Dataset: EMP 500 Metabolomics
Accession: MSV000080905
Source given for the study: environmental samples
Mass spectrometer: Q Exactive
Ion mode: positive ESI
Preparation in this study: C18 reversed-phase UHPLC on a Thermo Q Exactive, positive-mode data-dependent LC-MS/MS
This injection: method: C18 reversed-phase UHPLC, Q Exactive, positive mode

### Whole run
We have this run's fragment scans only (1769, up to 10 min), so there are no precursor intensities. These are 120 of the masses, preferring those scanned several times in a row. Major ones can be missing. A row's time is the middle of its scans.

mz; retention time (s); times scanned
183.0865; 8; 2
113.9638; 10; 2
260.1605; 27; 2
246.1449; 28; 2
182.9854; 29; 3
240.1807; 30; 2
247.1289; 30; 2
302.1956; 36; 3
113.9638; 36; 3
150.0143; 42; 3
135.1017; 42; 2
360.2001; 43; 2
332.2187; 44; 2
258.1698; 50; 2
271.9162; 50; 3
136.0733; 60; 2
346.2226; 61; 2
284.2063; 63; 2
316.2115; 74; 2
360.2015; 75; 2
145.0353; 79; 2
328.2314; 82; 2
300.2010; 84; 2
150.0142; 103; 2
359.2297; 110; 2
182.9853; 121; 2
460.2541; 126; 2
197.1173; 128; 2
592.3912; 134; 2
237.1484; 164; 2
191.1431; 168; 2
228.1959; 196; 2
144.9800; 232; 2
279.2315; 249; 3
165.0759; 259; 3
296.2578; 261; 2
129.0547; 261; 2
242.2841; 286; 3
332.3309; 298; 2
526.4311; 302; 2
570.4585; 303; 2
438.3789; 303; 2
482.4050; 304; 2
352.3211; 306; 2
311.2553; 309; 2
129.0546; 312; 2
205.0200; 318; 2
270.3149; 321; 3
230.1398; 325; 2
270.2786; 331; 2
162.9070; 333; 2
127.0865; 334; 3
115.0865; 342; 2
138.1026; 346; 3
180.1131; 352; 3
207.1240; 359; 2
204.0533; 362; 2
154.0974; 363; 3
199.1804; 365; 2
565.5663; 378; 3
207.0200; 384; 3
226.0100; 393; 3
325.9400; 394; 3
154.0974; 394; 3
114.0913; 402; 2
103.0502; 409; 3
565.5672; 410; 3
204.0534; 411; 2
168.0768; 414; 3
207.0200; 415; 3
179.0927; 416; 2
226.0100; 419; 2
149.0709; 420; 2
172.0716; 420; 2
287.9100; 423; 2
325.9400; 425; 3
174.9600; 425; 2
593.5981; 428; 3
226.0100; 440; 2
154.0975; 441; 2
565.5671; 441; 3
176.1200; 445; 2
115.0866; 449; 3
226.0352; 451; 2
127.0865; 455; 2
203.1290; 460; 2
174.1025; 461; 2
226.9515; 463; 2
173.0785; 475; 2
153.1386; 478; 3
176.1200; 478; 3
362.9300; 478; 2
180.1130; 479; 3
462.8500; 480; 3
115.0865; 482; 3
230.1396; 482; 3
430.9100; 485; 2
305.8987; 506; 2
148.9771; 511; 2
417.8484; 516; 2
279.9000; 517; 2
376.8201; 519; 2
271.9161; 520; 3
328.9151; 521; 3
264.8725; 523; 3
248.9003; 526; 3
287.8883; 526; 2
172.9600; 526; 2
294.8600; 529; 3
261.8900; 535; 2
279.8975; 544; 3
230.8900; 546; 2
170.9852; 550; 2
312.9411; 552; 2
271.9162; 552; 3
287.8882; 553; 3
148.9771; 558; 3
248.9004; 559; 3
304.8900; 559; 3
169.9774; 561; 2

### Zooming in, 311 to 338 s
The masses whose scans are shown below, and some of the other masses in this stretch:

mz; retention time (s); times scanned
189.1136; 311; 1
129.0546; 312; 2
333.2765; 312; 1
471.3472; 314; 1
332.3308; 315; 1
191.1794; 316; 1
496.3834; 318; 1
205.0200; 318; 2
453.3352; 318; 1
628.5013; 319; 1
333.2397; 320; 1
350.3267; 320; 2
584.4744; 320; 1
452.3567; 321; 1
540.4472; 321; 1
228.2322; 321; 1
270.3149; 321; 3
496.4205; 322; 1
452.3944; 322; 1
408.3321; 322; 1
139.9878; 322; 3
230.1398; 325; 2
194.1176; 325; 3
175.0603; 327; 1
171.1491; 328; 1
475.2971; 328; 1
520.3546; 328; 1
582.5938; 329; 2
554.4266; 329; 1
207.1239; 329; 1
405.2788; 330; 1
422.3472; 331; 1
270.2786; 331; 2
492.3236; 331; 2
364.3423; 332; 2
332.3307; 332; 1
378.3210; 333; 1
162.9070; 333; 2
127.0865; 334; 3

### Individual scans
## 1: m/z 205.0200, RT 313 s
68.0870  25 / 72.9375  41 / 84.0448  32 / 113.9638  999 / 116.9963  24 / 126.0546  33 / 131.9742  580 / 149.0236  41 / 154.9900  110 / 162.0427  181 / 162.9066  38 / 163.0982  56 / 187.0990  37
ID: Likely inorganic or metal-containing ion. (p = 0.80)

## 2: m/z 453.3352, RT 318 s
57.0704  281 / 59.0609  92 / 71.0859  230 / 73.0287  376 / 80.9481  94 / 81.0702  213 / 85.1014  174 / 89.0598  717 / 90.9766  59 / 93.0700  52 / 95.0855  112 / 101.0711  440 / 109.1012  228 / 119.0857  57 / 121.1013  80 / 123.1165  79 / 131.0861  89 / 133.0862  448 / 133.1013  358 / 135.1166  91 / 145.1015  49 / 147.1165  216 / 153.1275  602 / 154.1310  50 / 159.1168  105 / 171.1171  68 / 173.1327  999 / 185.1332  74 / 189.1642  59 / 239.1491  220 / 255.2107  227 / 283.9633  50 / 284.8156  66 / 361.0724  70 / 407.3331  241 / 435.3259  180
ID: Ion C30H45O3+, likely [M+H]+ of C30H44O3; structure open. This scan alone may not settle the call. (p = 0.75).
Peak assignments:
57.0704 C4H9+
71.0859 C5H11+
73.0287 C3H5O2+
81.0702 C6H9+
85.1014 C6H13+
93.0700 C7H9+
95.0855 C7H11+
109.1012 C8H13+
119.0857 C9H11+
121.1013 C9H13+
123.1165 C9H15+
131.0861 C10H11+
133.1013 C10H13+
135.1166 C10H15+
145.1015 C11H13+
147.1165 C11H15+
153.1275 C10H17O+
159.1168 C12H15+
171.1171 C13H15+
173.1327 C13H17+
185.1332 C14H17+
189.1642 C14H21+
255.2107 C19H27+ (loss of C11H18O3)
407.3331 C29H43O+ (loss of CH2O2)
435.3259 C30H43O2+ (loss of H2O)

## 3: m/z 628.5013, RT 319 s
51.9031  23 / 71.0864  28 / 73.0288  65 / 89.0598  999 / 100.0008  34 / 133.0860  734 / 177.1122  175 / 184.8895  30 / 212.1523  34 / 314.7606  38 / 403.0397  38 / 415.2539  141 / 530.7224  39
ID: [M+NH4]+ of C32H66O10; a weak lead is CCCCCCCCCCCCCCOCCOCCOCCOCCOCCOCCOCCOCCOCCO or something close to it. (p = 0.65). Class: Organooxygen compounds.
Peak assignments:
73.0288 C3H5O2+
89.0598 C4H9O2+
133.0860 C6H13O3+
177.1122 C8H17O4+
415.2539 C18H39O10+

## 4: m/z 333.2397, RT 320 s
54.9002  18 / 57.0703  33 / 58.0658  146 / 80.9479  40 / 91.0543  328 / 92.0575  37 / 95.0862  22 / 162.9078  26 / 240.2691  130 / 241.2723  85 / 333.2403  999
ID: Ion formula C19H34NaO3+; adduct and structure open. Another ion of the same compound would help confirm this.

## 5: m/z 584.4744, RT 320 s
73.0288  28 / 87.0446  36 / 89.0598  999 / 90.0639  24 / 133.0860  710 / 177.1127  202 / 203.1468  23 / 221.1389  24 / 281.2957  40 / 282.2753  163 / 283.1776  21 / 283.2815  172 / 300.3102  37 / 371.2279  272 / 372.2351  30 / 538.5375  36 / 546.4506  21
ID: [M+NH4]+ of C30H62O9; a weak lead is CCCCCCCCCCCCCCOCCOCCOCCOCCOCCOCCOCCOCCO or something close to it. (p = 0.60). Class: Organooxygen compounds.
Peak assignments:
89.0598 C4H9O2+
133.0860 C6H13O3+
177.1127 C8H17O4+
371.2279 C16H35O9+

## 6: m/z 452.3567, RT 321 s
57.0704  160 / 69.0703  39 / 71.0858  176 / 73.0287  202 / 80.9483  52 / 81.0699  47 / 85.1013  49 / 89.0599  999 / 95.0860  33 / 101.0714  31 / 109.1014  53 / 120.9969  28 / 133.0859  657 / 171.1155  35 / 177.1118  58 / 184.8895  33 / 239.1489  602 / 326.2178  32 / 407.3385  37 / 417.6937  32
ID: Ion C23H50NO7+, likely [M+NH4]+ of C23H46O7; structure open. (p = 0.86).
Structure candidates for C23H46O7 [M+NH4]+, most likely first:
CCCCCCCCCCCCOCCOCCOCCOCCOCCOC=O (in silico): 0.09
C=CCCCCCCCCCOCCOCCOCCOCCOCCOCCO: 0.07
not listed: 0.84
Peak assignments:
57.0704 C4H9+
71.0858 C5H11+
73.0287 C3H5O2+
81.0699 C6H9+
85.1013 C6H13+
89.0599 C4H9O2+
109.1014 C8H13+
133.0859 C6H13O3+
177.1118 C8H17O4+
239.1489 C10H23O6+

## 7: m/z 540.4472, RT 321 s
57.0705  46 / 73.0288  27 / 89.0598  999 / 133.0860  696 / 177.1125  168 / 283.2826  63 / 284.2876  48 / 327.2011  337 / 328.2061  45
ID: [M+NH4]+ of C28H58O8; a weak lead is CCCCCCCCCCCCCCOCCOCCOCCOCCOCCOCCOCCO or something close to it. (p = 0.60). Class: Organooxygen compounds.
Peak assignments:
57.0705 C4H9+
327.2011 C14H31O8+

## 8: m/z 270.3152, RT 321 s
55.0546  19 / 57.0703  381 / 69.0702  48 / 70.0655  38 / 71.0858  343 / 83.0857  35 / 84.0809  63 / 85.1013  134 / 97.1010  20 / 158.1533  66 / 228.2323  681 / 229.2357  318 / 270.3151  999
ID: Tentative composition C18H40N+.

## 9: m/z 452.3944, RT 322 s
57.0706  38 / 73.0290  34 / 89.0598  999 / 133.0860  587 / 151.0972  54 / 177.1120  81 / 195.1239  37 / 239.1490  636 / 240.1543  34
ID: Likely CCCCCCCCCCCCCCOCCOCCOCCOCCOCCO or a close isomer (C24H50O6, [M+NH4]+). (p = 0.75). Class: Organooxygen compounds.
Peak assignments:
151.0972 C6H15O4+
239.1490 C10H23O6+

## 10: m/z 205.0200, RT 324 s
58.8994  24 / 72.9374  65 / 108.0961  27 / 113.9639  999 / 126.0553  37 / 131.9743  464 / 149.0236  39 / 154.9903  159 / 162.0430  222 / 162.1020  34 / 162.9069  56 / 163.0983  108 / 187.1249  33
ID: Likely inorganic or metal-containing ion. (p = 0.80)

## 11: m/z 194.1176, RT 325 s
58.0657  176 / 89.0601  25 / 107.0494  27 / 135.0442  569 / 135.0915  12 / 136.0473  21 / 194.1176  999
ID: Ion C11H16NO2+, likely [M]+ of C11H16NO2; structure open. (p = 0.88).
Structure candidates for C11H16NO2 [M]+, most likely first:
(4-carboxyphenyl)methyl-trimethylazanium, C[N+](C)(C)Cc1ccc(C(=O)O)cc1: 0.57
(3-carboxyphenyl)methyl-trimethylazanium, C[N+](C)(C)Cc1cccc(C(=O)O)c1: 0.06
not listed: 0.37
Peak assignments:
58.0657 C3H8N+ (loss of C8H8O2)
107.0494 C7H7O+ (loss of C4H9NO)
135.0442 C8H7O2+ (loss of C3H9N)
194.1176 C11H16NO2+ precursor

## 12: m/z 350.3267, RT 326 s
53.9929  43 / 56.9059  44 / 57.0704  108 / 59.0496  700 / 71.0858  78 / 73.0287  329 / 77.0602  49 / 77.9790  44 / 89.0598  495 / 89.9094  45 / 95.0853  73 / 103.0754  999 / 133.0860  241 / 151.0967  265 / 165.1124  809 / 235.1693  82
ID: [M+NH4]+ of C19H40O4; a weak lead is 1-[2-[2-(2-methoxyethoxy)ethoxy]ethoxy]dodecane, CCCCCCCCCCCCOCCOCCOCCOC or something close to it. (p = 0.63).
Peak assignments:
57.0704 C4H9+
59.0496 C3H7O+
71.0858 C5H11+
73.0287 C3H5O2+
77.0602 C3H9O2+
95.0853 C7H11+
103.0754 C5H11O2+
151.0967 C6H15O4+ (loss of C13H29N)
165.1124 C7H17O4+ (loss of C12H27N)

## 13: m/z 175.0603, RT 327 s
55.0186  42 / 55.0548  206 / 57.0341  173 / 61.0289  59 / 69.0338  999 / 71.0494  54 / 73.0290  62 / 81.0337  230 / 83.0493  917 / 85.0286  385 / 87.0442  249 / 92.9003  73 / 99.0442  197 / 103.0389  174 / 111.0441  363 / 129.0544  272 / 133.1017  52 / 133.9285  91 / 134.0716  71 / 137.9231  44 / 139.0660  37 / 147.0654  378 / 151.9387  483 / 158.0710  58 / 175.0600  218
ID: Ion C7H11O5+, likely [M+H]+ of C7H10O5; structure open. (p = 0.73).
Structure candidates, most likely first:
O=COC1COC2C(O)COC12 as [M+H]+: 0.41
[2-(3,4-dihydroxyoxolan-2-yl)-2-hydroxyethyl] formate, O=COCC(O)C1OCC(O)C1O as [M+H-H2O]+: 0.06
3,5,10,11-tetraoxatricyclo[6.2.1.02,6]undecan-7-ol, OC1C2COC(O2)C2OCOC12 as [M+H]+: 0.06
not listed: 0.47
Peak assignments:
55.0186 C3H3O+ (loss of C4H8O4)
55.0548 C4H7+ (loss of C3H4O5)
57.0341 C3H5O+ (loss of C4H6O4)
61.0289 C2H5O2+ (loss of C5H6O3)
69.0338 C4H5O+ (loss of C3H6O4)
71.0494 C4H7O+ (loss of C3H4O4)
73.0290 C3H5O2+ (loss of C4H6O3)
81.0337 C5H5O+ (loss of C2H6O4)
83.0493 C5H7O+ (loss of C2H4O4)
85.0286 C4H5O2+ (loss of C3H6O3)
87.0442 C4H7O2+ (loss of C3H4O3)
99.0442 C5H7O2+ (loss of C2H4O3)
103.0389 C4H7O3+ (loss of C3H4O2)
111.0441 C6H7O2+ (loss of CH2O2 + H2O)
129.0544 C6H9O3+ (loss of CH2O2)
147.0654 C6H11O4+ (loss of CO)
175.0600 C7H11O5+ precursor

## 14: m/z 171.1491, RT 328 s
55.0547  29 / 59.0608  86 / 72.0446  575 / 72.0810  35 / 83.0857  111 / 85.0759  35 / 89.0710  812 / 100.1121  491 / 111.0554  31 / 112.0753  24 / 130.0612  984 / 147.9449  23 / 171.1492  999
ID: Ion C9H19N2O+, likely [M+H]+ of C9H18N2O; structure open. (p = 0.93).
Peak assignments:
59.0608 C2H7N2+ (loss of C7H12O)
72.0446 C3H6NO+ (loss of C6H13N)
83.0857 C6H11+ (loss of C3H8N2O)
89.0710 C3H9N2O+ (loss of C6H10)
100.1121 C6H14N+ (loss of C3H5NO)
171.1492 C9H19N2O+ precursor

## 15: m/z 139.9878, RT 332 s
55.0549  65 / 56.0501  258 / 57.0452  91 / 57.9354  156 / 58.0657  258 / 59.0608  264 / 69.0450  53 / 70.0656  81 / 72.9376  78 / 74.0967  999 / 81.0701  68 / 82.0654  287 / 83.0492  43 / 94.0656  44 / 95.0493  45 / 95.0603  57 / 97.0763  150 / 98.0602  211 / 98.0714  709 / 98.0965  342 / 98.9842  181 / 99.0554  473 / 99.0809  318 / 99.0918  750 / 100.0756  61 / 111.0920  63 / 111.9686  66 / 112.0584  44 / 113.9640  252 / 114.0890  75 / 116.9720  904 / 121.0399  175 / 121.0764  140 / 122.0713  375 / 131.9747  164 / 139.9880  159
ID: Likely inorganic or metal-containing ion. This scan alone may not settle the call. (p = 0.78)

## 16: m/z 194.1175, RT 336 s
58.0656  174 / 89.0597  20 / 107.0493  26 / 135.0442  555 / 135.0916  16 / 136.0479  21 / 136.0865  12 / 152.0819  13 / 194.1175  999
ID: Ion C11H16NO2+, likely [M]+ of C11H16NO2; structure open. (p = 0.88).
Structure candidates for C11H16NO2 [M]+, most likely first:
(4-carboxyphenyl)methyl-trimethylazanium, C[N+](C)(C)Cc1ccc(C(=O)O)cc1: 0.57
(3-carboxyphenyl)methyl-trimethylazanium, C[N+](C)(C)Cc1cccc(C(=O)O)c1: 0.06
not listed: 0.37
Peak assignments:
58.0656 C3H8N+ (loss of C8H8O2)
107.0493 C7H7O+ (loss of C4H9NO)
135.0442 C8H7O2+ (loss of C3H9N)
194.1175 C11H16NO2+ precursor

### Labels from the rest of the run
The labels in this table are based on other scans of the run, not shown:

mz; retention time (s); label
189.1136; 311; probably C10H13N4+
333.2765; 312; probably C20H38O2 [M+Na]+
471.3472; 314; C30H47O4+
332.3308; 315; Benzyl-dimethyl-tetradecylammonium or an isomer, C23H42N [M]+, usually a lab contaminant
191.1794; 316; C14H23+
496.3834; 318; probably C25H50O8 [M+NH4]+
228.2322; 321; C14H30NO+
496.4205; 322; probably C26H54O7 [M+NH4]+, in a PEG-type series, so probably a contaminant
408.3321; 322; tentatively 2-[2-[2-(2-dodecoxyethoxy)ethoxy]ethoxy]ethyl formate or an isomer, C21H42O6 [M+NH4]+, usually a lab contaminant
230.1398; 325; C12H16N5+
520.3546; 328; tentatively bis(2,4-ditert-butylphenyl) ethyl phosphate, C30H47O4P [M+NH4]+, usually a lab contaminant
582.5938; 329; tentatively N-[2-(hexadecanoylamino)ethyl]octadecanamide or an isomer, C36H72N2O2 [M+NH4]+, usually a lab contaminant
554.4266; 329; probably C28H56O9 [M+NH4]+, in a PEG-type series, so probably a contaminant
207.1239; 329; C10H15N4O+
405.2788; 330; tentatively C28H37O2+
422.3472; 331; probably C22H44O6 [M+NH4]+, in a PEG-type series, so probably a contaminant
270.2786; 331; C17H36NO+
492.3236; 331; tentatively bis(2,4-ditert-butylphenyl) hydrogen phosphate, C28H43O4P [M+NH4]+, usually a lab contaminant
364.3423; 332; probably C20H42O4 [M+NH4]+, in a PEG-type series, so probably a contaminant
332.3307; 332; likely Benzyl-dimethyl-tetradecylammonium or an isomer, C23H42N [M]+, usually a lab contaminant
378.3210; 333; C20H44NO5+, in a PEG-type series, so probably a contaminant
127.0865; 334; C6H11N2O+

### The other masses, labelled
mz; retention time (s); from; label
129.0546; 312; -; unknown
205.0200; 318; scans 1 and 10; probably an inorganic or metal-containing ion
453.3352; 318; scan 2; probably C30H44O3 [M+H]+
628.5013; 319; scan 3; tentatively CCCCCCCCCCCCCCOCCOCCOCCOCCOCCOCCOCCOCCOCCO or an isomer, C32H66O10 [M+NH4]+, usually a lab contaminant
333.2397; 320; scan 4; probably C19H34NaO3+
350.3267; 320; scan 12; tentatively 1-[2-[2-(2-methoxyethoxy)ethoxy]ethoxy]dodecane or an isomer, C19H40O4 [M+NH4]+, usually a lab contaminant
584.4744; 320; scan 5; tentatively CCCCCCCCCCCCCCOCCOCCOCCOCCOCCOCCOCCOCCO or an isomer, C30H62O9 [M+NH4]+, usually a lab contaminant
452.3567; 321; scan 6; probably C23H46O7 [M+NH4]+
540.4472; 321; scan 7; tentatively CCCCCCCCCCCCCCOCCOCCOCCOCCOCCOCCOCCO or an isomer, C28H58O8 [M+NH4]+, usually a lab contaminant
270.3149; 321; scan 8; tentatively C18H40N+
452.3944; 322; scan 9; likely CCCCCCCCCCCCCCOCCOCCOCCOCCOCCO or an isomer, C24H50O6 [M+NH4]+, usually a lab contaminant
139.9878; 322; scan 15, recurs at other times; probably an inorganic or metal-containing ion (perhaps background, or a peak's tail)
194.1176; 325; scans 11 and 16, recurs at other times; probably C11H16NO2 [M]+ (perhaps background, or a peak's tail)
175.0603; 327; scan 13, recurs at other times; probably C7H10O5 [M+H]+ (perhaps background, or a peak's tail)
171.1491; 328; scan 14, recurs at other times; probably C9H18N2O [M+H]+ (perhaps background, or a peak's tail)
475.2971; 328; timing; probably [M+H]+ of the molecule that gives 492.3236 (C28H43O4P), usually a lab contaminant
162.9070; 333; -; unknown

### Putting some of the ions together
- At 331 s, 2 masses probably come from one molecule, tentatively bis(2,4-ditert-butylphenyl) hydrogen phosphate (C28H43O4P), usually a lab contaminant: 492.3236 [M+NH4]+ and 475.2971 [M+H]+.